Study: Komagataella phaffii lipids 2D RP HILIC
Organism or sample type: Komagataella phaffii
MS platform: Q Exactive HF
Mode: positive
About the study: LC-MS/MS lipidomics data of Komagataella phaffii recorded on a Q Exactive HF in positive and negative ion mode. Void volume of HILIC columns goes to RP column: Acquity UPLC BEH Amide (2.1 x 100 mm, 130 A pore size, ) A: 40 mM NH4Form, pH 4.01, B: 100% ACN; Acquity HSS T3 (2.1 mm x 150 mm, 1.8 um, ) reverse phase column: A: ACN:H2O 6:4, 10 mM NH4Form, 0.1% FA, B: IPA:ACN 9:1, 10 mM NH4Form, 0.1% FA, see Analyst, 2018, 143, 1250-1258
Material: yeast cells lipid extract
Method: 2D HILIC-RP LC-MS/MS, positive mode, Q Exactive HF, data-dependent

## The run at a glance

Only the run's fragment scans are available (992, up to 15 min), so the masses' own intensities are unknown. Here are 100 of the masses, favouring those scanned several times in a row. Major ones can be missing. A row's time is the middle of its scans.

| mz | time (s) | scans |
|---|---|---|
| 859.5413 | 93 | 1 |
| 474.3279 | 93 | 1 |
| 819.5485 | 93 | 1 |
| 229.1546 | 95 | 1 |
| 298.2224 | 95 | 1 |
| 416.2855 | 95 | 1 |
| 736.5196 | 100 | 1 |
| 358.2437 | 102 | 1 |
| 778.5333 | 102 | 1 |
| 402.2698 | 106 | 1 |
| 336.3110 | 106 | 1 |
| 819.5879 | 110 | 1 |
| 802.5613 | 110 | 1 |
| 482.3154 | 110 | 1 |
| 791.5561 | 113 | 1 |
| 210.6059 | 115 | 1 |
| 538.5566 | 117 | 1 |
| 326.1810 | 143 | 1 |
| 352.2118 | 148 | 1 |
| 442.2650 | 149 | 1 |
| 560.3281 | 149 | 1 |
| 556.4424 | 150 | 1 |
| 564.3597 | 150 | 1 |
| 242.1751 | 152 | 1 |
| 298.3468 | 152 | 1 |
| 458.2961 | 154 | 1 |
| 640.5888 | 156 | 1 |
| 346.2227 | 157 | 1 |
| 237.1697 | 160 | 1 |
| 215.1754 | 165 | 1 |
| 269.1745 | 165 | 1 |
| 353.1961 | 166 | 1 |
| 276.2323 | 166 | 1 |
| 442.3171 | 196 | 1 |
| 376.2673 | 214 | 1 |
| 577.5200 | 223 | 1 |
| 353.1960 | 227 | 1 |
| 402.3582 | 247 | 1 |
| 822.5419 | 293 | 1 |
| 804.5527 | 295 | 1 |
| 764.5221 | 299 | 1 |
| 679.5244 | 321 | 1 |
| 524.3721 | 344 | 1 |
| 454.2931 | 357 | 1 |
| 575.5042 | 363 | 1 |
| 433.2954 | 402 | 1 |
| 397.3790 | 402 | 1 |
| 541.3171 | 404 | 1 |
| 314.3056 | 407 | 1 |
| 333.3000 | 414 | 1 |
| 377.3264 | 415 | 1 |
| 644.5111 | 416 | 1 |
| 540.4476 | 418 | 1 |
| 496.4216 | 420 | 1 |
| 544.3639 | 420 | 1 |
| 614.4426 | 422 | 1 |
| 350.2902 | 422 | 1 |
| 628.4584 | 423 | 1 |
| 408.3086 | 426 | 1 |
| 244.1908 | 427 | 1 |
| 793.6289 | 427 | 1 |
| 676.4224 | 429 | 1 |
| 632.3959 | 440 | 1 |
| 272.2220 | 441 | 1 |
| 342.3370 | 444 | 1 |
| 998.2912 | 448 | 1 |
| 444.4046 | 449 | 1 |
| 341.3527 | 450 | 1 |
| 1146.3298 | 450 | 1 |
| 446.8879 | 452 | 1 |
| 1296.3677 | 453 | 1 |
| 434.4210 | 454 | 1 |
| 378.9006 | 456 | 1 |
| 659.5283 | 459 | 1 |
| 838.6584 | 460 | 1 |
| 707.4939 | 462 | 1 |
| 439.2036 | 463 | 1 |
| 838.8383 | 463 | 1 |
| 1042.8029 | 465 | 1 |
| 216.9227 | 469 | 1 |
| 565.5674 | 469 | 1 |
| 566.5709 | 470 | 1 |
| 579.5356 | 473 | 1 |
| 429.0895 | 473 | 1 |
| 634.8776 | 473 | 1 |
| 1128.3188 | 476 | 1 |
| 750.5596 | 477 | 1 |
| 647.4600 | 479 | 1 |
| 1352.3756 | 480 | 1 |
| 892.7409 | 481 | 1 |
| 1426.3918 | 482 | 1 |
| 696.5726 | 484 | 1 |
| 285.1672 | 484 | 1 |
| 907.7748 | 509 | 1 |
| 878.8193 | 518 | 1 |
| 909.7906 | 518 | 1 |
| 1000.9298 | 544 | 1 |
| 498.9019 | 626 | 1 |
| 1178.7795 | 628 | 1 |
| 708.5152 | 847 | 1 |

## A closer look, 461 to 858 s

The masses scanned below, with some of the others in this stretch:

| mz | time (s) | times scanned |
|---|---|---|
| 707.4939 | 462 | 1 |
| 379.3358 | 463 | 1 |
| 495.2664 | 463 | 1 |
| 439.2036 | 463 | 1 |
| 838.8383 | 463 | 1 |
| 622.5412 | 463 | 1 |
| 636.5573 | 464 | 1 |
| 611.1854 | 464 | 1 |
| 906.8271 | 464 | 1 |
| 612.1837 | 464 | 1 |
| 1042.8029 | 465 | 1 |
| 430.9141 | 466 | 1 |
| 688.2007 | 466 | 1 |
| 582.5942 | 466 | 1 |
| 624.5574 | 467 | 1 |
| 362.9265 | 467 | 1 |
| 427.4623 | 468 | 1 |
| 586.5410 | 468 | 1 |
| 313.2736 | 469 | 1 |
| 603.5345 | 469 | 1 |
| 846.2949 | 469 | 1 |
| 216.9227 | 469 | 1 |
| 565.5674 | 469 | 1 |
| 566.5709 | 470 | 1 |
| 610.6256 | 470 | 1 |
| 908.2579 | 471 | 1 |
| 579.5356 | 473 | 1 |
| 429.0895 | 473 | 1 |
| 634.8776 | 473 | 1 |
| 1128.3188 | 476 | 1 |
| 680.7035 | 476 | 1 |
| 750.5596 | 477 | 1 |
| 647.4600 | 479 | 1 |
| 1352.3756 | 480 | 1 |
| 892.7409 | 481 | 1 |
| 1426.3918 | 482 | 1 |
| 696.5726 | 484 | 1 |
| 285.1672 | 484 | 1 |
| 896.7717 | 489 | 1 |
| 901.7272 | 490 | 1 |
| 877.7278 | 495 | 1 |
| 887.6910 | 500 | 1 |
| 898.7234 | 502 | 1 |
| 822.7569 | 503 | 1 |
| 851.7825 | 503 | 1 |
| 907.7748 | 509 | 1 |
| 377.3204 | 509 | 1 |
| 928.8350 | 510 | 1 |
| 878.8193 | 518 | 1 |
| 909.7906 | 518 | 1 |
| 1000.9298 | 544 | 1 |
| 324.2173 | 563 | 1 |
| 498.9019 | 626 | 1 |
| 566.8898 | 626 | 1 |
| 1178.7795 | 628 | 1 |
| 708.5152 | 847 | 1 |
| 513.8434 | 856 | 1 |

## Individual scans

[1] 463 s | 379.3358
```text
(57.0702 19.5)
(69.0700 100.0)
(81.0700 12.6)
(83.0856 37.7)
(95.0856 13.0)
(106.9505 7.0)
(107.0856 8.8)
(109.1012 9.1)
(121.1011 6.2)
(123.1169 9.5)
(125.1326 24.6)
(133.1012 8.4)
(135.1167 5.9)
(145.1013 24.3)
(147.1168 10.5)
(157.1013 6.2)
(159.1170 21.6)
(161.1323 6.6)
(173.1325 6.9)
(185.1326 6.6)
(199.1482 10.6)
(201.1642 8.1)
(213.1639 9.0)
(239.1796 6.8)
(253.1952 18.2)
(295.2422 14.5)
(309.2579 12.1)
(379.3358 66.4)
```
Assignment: Ion formula C28H43+; adduct and structure open. (p = 1.00). Class: Steroids and steroid derivatives.
Candidates, with the chance of each: Ergosterol, CC(C)C(C)C=CC(C)C1CCC2C3=CC=C4CC(O)CCC4(C)C3CCC21C as [M+H-H2O]+ (26%); CC(C)C(C)C=CC(C)C1CCC2C3C(O)C=C4CC(O)CCC4(C)C3CCC12C as [M+H-2H2O]+ (8%); CC1=C(C=CC2=CCCC3(C)C2CCC3C(C)C=CC(C)C(C)C)CC(O)CC1 as [M+H-H2O]+ (4%); ergosta-7,22-diene-3beta,6beta-diol, CC(C)C(C)C=CC(C)C1CCC2C3=CC(O)C4CC(O)CCC4(C)C3CCC21C as [M+H-2H2O]+ (3%); none of these (59%)
Peak formulas, by exact mass: 379.3358 = precursor; 309.2579 = C23H33+; 295.2422 = C22H31+; 253.1952 = C19H25+; 239.1796 = C18H23+; 213.1639 = C16H21+; 201.1642 = C15H21+; 199.1482 = C15H19+; 185.1326 = C14H17+; 173.1325 = C13H17+; 161.1323 = C12H17+; 159.1170 = C12H15+; 157.1013 = C12H13+; 147.1168 = C11H15+; 145.1013 = C11H13+; 135.1167 = C10H15+; 133.1012 = C10H13+; 125.1326 = C9H17+; 123.1169 = C9H15+; 121.1011 = C9H13+; 109.1012 = C8H13+; 107.0856 = C8H11+; 95.0856 = C7H11+; 83.0856 = C6H11+; 81.0700 = C6H9+; 69.0700 = C5H9+; 57.0702 = C4H9+

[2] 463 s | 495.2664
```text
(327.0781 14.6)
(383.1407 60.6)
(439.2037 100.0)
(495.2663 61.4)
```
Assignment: Ion formula C30H40O4P+; adduct and structure open. (p = 0.94).
Candidates for C30H39O4P [M+H]+, with the chance of each: tris(4-tert-butylphenyl) phosphate, CC(C)(C)c1ccc(OP(=O)(Oc2ccc(C(C)(C)C)cc2)Oc2ccc(C(C)(C)C)cc2)cc1 (29%); tris[4-(2-methylpropyl)phenyl] phosphate, CC(C)Cc1ccc(OP(=O)(Oc2ccc(CC(C)C)cc2)Oc2ccc(CC(C)C)cc2)cc1 (7%); Tris(tert-butylphenyl) phosphate, CC(C)(C)c1ccccc1OP(=O)(Oc1ccccc1C(C)(C)C)Oc1ccccc1C(C)(C)C (6%); none of these (58%)
Peak formulas, by exact mass: 495.2663 = precursor; 439.2037 = C26H32O4P+; 383.1407 = C22H24O4P+; 327.0781 = C18H16O4P+

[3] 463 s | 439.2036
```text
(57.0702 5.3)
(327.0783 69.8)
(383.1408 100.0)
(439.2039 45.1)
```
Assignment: C26H32O4P+; most likely C26H31O4P as [M+H]+. No structure assigned. (p = 0.98).
Candidates for C26H31O4P [M+H]+, with the chance of each: bis(4-tert-butylphenyl) phenyl phosphate, CC(C)(C)c1ccc(OP(=O)(Oc2ccccc2)Oc2ccc(C(C)(C)C)cc2)cc1 (16%); bis(2-tert-butylphenyl) phenyl phosphate, CC(C)(C)c1ccccc1OP(=O)(Oc1ccccc1)Oc1ccccc1C(C)(C)C (15%); (2,4-ditert-butylphenyl) diphenyl phosphate, CC(C)(C)c1ccc(OP(=O)(Oc2ccccc2)Oc2ccccc2)c(C(C)(C)C)c1 (5%); bis(3-tert-butylphenyl) phenyl phosphate, CC(C)(C)c1cccc(OP(=O)(Oc2ccccc2)Oc2cccc(C(C)(C)C)c2)c1 (3%); none of these (61%)
Peak formulas, by exact mass: 439.2039 = precursor; 383.1408 = C22H24O4P+; 327.0783 = C18H16O4P+; 57.0702 = C4H9+

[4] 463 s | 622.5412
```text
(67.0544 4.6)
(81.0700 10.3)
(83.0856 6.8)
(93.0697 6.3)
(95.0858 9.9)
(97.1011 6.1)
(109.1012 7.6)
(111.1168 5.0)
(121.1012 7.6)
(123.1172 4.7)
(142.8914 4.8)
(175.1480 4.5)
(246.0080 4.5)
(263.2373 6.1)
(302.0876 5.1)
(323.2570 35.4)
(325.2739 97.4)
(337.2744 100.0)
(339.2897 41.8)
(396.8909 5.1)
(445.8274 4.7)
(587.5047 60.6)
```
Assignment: DG 35:3, C38H68O5, [M+NH4]+; diacylglycerol by its class-specific fragments.
Peak formulas, by exact mass: 587.5047 = C38H67O4+; 339.2897 = C21H39O3+; 337.2744 = C21H37O3+; 325.2739 = C20H37O3+; 323.2570 = C20H35O3+; 263.2373 = C18H31O+; 175.1480 = C13H19+; 123.1172 = C9H15+; 121.1012 = C9H13+; 111.1168 = C8H15+; 109.1012 = C8H13+; 97.1011 = C7H13+; 95.0858 = C7H11+; 93.0697 = C7H9+; 83.0856 = C6H11+; 81.0700 = C6H9+; 67.0544 = C5H7+

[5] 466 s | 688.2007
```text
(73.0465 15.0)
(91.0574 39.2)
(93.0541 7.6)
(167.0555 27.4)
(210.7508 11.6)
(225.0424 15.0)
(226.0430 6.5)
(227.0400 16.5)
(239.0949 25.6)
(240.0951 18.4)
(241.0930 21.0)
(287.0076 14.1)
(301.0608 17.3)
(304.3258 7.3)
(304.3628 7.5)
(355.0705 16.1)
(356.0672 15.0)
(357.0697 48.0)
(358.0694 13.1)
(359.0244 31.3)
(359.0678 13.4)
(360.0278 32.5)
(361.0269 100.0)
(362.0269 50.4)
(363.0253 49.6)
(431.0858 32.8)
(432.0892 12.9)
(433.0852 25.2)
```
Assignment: Formula only (level 4): ion C21H43N3O18PS+; adduct uncertain.
Peak formulas, by exact mass: 433.0852 = C12H22N2O13P+; 167.0555 = C5H11O6+; 93.0541 = C3H9O3+; 91.0574 = C4H11S+

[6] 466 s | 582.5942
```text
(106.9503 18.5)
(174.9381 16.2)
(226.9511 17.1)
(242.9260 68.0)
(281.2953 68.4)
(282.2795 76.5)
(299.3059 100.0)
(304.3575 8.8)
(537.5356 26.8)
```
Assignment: Tentatively N-[2-(hexadecanoylamino)ethyl]octadecanamide, CCCCCCCCCCCCCCCCCC(=O)NCCNC(=O)CCCCCCCCCCCCCCC or a related isomer (C36H72N2O2, [M+NH4]+). (p = 0.62).
Peak formulas, by exact mass: 537.5356 = C34H69N2O2+; 299.3059 = C18H39N2O+; 282.2795 = C18H36NO+; 281.2953 = C18H37N2+

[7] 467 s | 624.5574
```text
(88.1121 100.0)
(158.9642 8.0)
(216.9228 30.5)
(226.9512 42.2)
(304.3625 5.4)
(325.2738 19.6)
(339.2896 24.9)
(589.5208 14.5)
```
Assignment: Ion formula C38H74NO5+; adduct and structure open. (p = 0.97). Class: Glycerolipids.
Peak formulas, by exact mass: 589.5208 = C38H69O4+; 339.2896 = C21H39O3+; 325.2738 = C20H37O3+

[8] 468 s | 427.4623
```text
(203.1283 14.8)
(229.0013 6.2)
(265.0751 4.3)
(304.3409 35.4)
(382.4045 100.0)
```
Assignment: Best ion formula, uncertain: C27H59N2O+. (p = 0.51).
Peak formulas, by exact mass: 382.4045 = C25H52NO+

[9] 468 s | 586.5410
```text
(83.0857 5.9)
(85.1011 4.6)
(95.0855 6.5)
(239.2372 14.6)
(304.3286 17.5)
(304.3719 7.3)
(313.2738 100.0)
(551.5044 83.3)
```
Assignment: Level 3: DG 16:0_16:0 | C35H68O5 | [M+NH4]+.
Peak formulas, by exact mass: 551.5044 = C35H67O4+; 313.2738 = C19H37O3+; 239.2372 = C16H31O+; 95.0855 = C7H11+; 85.1011 = C6H13+; 83.0857 = C6H11+

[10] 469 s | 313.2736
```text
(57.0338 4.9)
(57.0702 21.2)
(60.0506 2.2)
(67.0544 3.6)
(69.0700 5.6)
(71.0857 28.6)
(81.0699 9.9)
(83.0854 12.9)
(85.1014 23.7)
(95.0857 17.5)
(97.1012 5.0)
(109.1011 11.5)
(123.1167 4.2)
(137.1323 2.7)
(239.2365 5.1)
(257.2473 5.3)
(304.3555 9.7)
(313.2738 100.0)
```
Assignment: Ion formula C19H37O3+; adduct and structure open. May be an in-source fragment. (p = 1.00).
Peak formulas, by exact mass: 313.2738 = precursor; 257.2473 = C16H33O2+; 239.2365 = C16H31O+; 137.1323 = C10H17+; 123.1167 = C9H15+; 109.1011 = C8H13+; 97.1012 = C7H13+; 95.0857 = C7H11+; 85.1014 = C6H13+; 83.0854 = C6H11+; 81.0699 = C6H9+; 71.0857 = C5H11+; 69.0700 = C5H9+; 67.0544 = C5H7+; 57.0702 = C4H9+; 57.0338 = C3H5O+

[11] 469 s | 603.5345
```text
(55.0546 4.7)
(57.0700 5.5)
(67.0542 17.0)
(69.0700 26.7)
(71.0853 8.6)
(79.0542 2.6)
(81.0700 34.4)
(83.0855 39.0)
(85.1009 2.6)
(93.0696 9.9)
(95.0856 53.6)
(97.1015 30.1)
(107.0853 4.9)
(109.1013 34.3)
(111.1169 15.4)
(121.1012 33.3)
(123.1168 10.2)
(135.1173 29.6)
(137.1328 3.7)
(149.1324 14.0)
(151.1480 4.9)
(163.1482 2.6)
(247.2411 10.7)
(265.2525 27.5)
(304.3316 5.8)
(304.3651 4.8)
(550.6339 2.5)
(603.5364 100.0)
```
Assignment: C39H71O4+; most likely C39H72O5 as [M+H-H2O]+. No structure assigned. (p = 0.98).
Peak formulas, by exact mass: 603.5364 = precursor; 265.2525 = C18H33O+; 247.2411 = C18H31+; 163.1482 = C12H19+; 151.1480 = C11H19+; 149.1324 = C11H17+; 137.1328 = C10H17+; 135.1173 = C10H15+; 123.1168 = C9H15+; 121.1012 = C9H13+; 111.1169 = C8H15+; 109.1013 = C8H13+; 107.0853 = C8H11+; 97.1015 = C7H13+; 95.0856 = C7H11+; 93.0696 = C7H9+; 85.1009 = C6H13+; 83.0855 = C6H11+; 81.0700 = C6H9+; 79.0542 = C6H7+; 71.0853 = C5H11+; 69.0700 = C5H9+; 67.0542 = C5H7+; 57.0700 = C4H9+; 55.0546 = C4H7+

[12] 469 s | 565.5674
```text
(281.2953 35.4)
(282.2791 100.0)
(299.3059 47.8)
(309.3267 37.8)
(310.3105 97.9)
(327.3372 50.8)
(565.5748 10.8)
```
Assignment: Elutes with scan 6, and the two masses fit one molecule, C36H72N2O2, as [M+NH4]+ there and [M+H]+ here. The ion is then C36H73N2O2+.
Peak formulas, by exact mass: 327.3372 = C20H43N2O+; 310.3105 = C20H40NO+; 309.3267 = C20H41N2+; 299.3059 = C18H39N2O+; 282.2791 = C18H36NO+; 281.2953 = C18H37N2+

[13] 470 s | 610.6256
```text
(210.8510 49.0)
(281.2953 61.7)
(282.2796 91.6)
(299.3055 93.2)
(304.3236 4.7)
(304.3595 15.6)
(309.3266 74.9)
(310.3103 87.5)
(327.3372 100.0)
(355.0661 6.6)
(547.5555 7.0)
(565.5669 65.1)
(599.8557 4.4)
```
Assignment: Ion formula C38H80N3O2+; adduct and structure open. This ion alone may not settle the call. (p = 0.93).
Peak formulas, by exact mass: 565.5669 = C36H73N2O2+; 547.5555 = C36H71N2O+; 327.3372 = C20H43N2O+; 310.3103 = C20H40NO+; 309.3266 = C20H41N2+; 299.3055 = C18H39N2O+; 282.2796 = C18H36NO+; 281.2953 = C18H37N2+

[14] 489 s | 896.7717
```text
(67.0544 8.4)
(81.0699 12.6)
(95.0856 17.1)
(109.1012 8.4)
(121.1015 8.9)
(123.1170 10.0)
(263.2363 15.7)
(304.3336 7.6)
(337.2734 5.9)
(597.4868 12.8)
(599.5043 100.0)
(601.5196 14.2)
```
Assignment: [M+NH4]+ of TG 54:6, C57H98O6 (rule-based lipid annotation).
Peak formulas, by exact mass: 601.5196 = C39H69O4+; 599.5043 = C39H67O4+; 597.4868 = C39H65O4+; 337.2734 = C21H37O3+; 263.2363 = C18H31O+; 123.1170 = C9H15+; 121.1015 = C9H13+; 109.1012 = C8H13+; 95.0856 = C7H11+; 81.0699 = C6H9+; 67.0544 = C5H7+

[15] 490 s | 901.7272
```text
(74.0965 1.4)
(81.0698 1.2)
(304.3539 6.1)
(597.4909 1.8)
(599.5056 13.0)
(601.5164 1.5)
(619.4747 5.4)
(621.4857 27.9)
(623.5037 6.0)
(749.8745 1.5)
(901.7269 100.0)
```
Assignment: Comes out with scan 14, and together they fit one molecule, C57H98O6, as [M+NH4]+ there and [M+Na]+ here. That would make the ion C57H98NaO6+.
Peak formulas, by exact mass: 901.7269 = precursor; 619.4747 = C41H63O4+; 599.5056 = C39H67O4+; 597.4909 = C39H65O4+; 81.0698 = C6H9+

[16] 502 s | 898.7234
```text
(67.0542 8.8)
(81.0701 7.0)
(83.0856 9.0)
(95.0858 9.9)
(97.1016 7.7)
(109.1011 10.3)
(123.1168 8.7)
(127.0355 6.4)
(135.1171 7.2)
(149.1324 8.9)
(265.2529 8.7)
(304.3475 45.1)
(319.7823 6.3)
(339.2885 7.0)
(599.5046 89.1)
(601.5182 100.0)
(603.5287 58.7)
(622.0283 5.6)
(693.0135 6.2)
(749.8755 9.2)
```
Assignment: Fragments with one fitting formula: 149.1324 C11H17+, 135.1171 C10H15+, 123.1168 C9H15+, 109.1011 C8H13+, 97.1016 C7H13+, 95.0858 C7H11+, 83.0856 C6H11+, 81.0701 C6H9+, 67.0542 C5H7+. No confident formula. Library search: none.

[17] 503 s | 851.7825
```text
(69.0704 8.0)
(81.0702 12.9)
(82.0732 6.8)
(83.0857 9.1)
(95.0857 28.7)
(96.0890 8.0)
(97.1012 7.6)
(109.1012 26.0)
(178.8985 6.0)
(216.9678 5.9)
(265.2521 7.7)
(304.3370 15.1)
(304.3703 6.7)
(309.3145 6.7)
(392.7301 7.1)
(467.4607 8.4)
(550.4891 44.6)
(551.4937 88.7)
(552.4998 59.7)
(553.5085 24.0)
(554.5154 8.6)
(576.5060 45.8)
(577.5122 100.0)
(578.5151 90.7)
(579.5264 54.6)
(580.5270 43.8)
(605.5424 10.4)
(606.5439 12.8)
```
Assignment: Fragments with one fitting formula: 109.1012 C8H13+, 97.1012 C7H13+, 95.0857 C7H11+, 83.0857 C6H11+, 81.0702 C6H9+, 69.0704 C5H9+. No confident formula. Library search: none. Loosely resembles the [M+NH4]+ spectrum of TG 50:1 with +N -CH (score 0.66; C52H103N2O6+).

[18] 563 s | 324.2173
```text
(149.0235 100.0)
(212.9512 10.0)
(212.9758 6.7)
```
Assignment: Ion formula C18H30NO4+; adduct and structure open. A better scan would help confirm this. (p = 0.97).
Peak formulas, by exact mass: 149.0235 = C8H5O3+

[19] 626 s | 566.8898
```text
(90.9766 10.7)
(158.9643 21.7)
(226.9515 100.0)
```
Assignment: Likely salt cluster ion. (p = 0.80)

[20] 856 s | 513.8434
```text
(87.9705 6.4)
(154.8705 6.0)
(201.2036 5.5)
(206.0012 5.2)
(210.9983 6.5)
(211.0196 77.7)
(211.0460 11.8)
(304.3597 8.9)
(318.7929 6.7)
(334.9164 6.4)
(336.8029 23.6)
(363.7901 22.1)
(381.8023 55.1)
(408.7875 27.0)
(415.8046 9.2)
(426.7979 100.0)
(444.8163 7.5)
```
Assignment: Likely inorganic or metal-containing ion. (p = 0.80)

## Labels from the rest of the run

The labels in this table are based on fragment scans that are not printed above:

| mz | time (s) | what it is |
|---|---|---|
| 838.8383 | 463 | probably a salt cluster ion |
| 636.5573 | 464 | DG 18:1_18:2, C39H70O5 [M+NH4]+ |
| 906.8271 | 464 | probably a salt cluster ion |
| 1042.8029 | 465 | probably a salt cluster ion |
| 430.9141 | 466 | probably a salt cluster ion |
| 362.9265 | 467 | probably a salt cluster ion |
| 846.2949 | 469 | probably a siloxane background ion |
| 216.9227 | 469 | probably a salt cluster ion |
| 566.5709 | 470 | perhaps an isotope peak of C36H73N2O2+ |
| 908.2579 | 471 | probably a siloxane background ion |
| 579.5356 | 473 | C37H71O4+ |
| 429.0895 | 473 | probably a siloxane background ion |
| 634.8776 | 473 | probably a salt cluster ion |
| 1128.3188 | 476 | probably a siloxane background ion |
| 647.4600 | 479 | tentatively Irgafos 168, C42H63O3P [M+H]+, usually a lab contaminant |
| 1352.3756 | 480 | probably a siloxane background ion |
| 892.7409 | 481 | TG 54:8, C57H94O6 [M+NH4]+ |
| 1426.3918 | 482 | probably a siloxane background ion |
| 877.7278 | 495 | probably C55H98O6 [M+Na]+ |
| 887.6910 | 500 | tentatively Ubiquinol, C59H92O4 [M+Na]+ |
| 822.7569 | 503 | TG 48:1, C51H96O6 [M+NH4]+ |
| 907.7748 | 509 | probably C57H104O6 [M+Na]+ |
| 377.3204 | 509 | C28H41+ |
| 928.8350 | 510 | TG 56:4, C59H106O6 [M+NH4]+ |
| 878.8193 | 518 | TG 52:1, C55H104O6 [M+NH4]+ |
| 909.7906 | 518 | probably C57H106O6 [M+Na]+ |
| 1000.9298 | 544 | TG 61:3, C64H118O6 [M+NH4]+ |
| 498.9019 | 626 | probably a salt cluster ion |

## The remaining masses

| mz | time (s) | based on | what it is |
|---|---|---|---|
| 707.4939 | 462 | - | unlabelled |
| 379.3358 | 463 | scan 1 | C28H43+ |
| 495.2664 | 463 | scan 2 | C30H40O4P+ |
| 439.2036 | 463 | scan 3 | probably C26H31O4P [M+H]+ |
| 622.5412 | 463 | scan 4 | DG 35:3, C38H68O5 [M+NH4]+ |
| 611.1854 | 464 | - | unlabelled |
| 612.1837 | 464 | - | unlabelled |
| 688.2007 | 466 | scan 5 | C21H43N3O18PS+ |
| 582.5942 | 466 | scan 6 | tentatively N-[2-(hexadecanoylamino)ethyl]octadecanamide or an isomer, C36H72N2O2 [M+NH4]+, usually a lab contaminant |
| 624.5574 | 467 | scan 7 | C38H74NO5+ |
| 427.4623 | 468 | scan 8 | tentatively C27H59N2O+ |
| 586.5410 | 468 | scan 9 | DG 16:0_16:0, C35H68O5 [M+NH4]+ |
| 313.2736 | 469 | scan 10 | C19H37O3+ |
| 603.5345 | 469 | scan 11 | probably C39H72O5 [M+H-H2O]+ |
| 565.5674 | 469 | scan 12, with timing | probably [M+H]+ of the molecule that gives 582.5942 (tentatively N-[2-(hexadecanoylamino)ethyl]octadecanamide or an isomer), usually a lab contaminant |
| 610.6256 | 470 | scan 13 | probably C38H80N3O2+ |
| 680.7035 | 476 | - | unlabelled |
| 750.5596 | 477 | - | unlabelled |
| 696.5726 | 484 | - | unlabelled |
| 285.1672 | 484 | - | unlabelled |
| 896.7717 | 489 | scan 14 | TG 54:6, C57H98O6 [M+NH4]+ |
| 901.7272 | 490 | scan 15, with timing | probably [M+Na]+ of the molecule that gives 896.7717 (TG 54:6) |
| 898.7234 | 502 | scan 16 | unlabelled |
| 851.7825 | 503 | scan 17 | unlabelled |
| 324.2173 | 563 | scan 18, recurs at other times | probably C18H30NO4+ (perhaps background, or a peak's tail) |
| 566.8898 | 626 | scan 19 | probably a salt cluster ion |
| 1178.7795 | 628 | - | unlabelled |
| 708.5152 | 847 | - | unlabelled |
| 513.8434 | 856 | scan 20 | probably an inorganic or metal-containing ion |

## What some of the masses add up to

- At 466 s, 2 masses probably come from one molecule, tentatively N-[2-(hexadecanoylamino)ethyl]octadecanamide or an isomer (C36H72N2O2), usually a lab contaminant: 582.5942 [M+NH4]+ and 565.5674 [M+H]+.
- At 489 s, 2 masses probably come from one molecule, TG 54:6 (C57H98O6): 896.7717 [M+NH4]+ and 901.7272 [M+Na]+.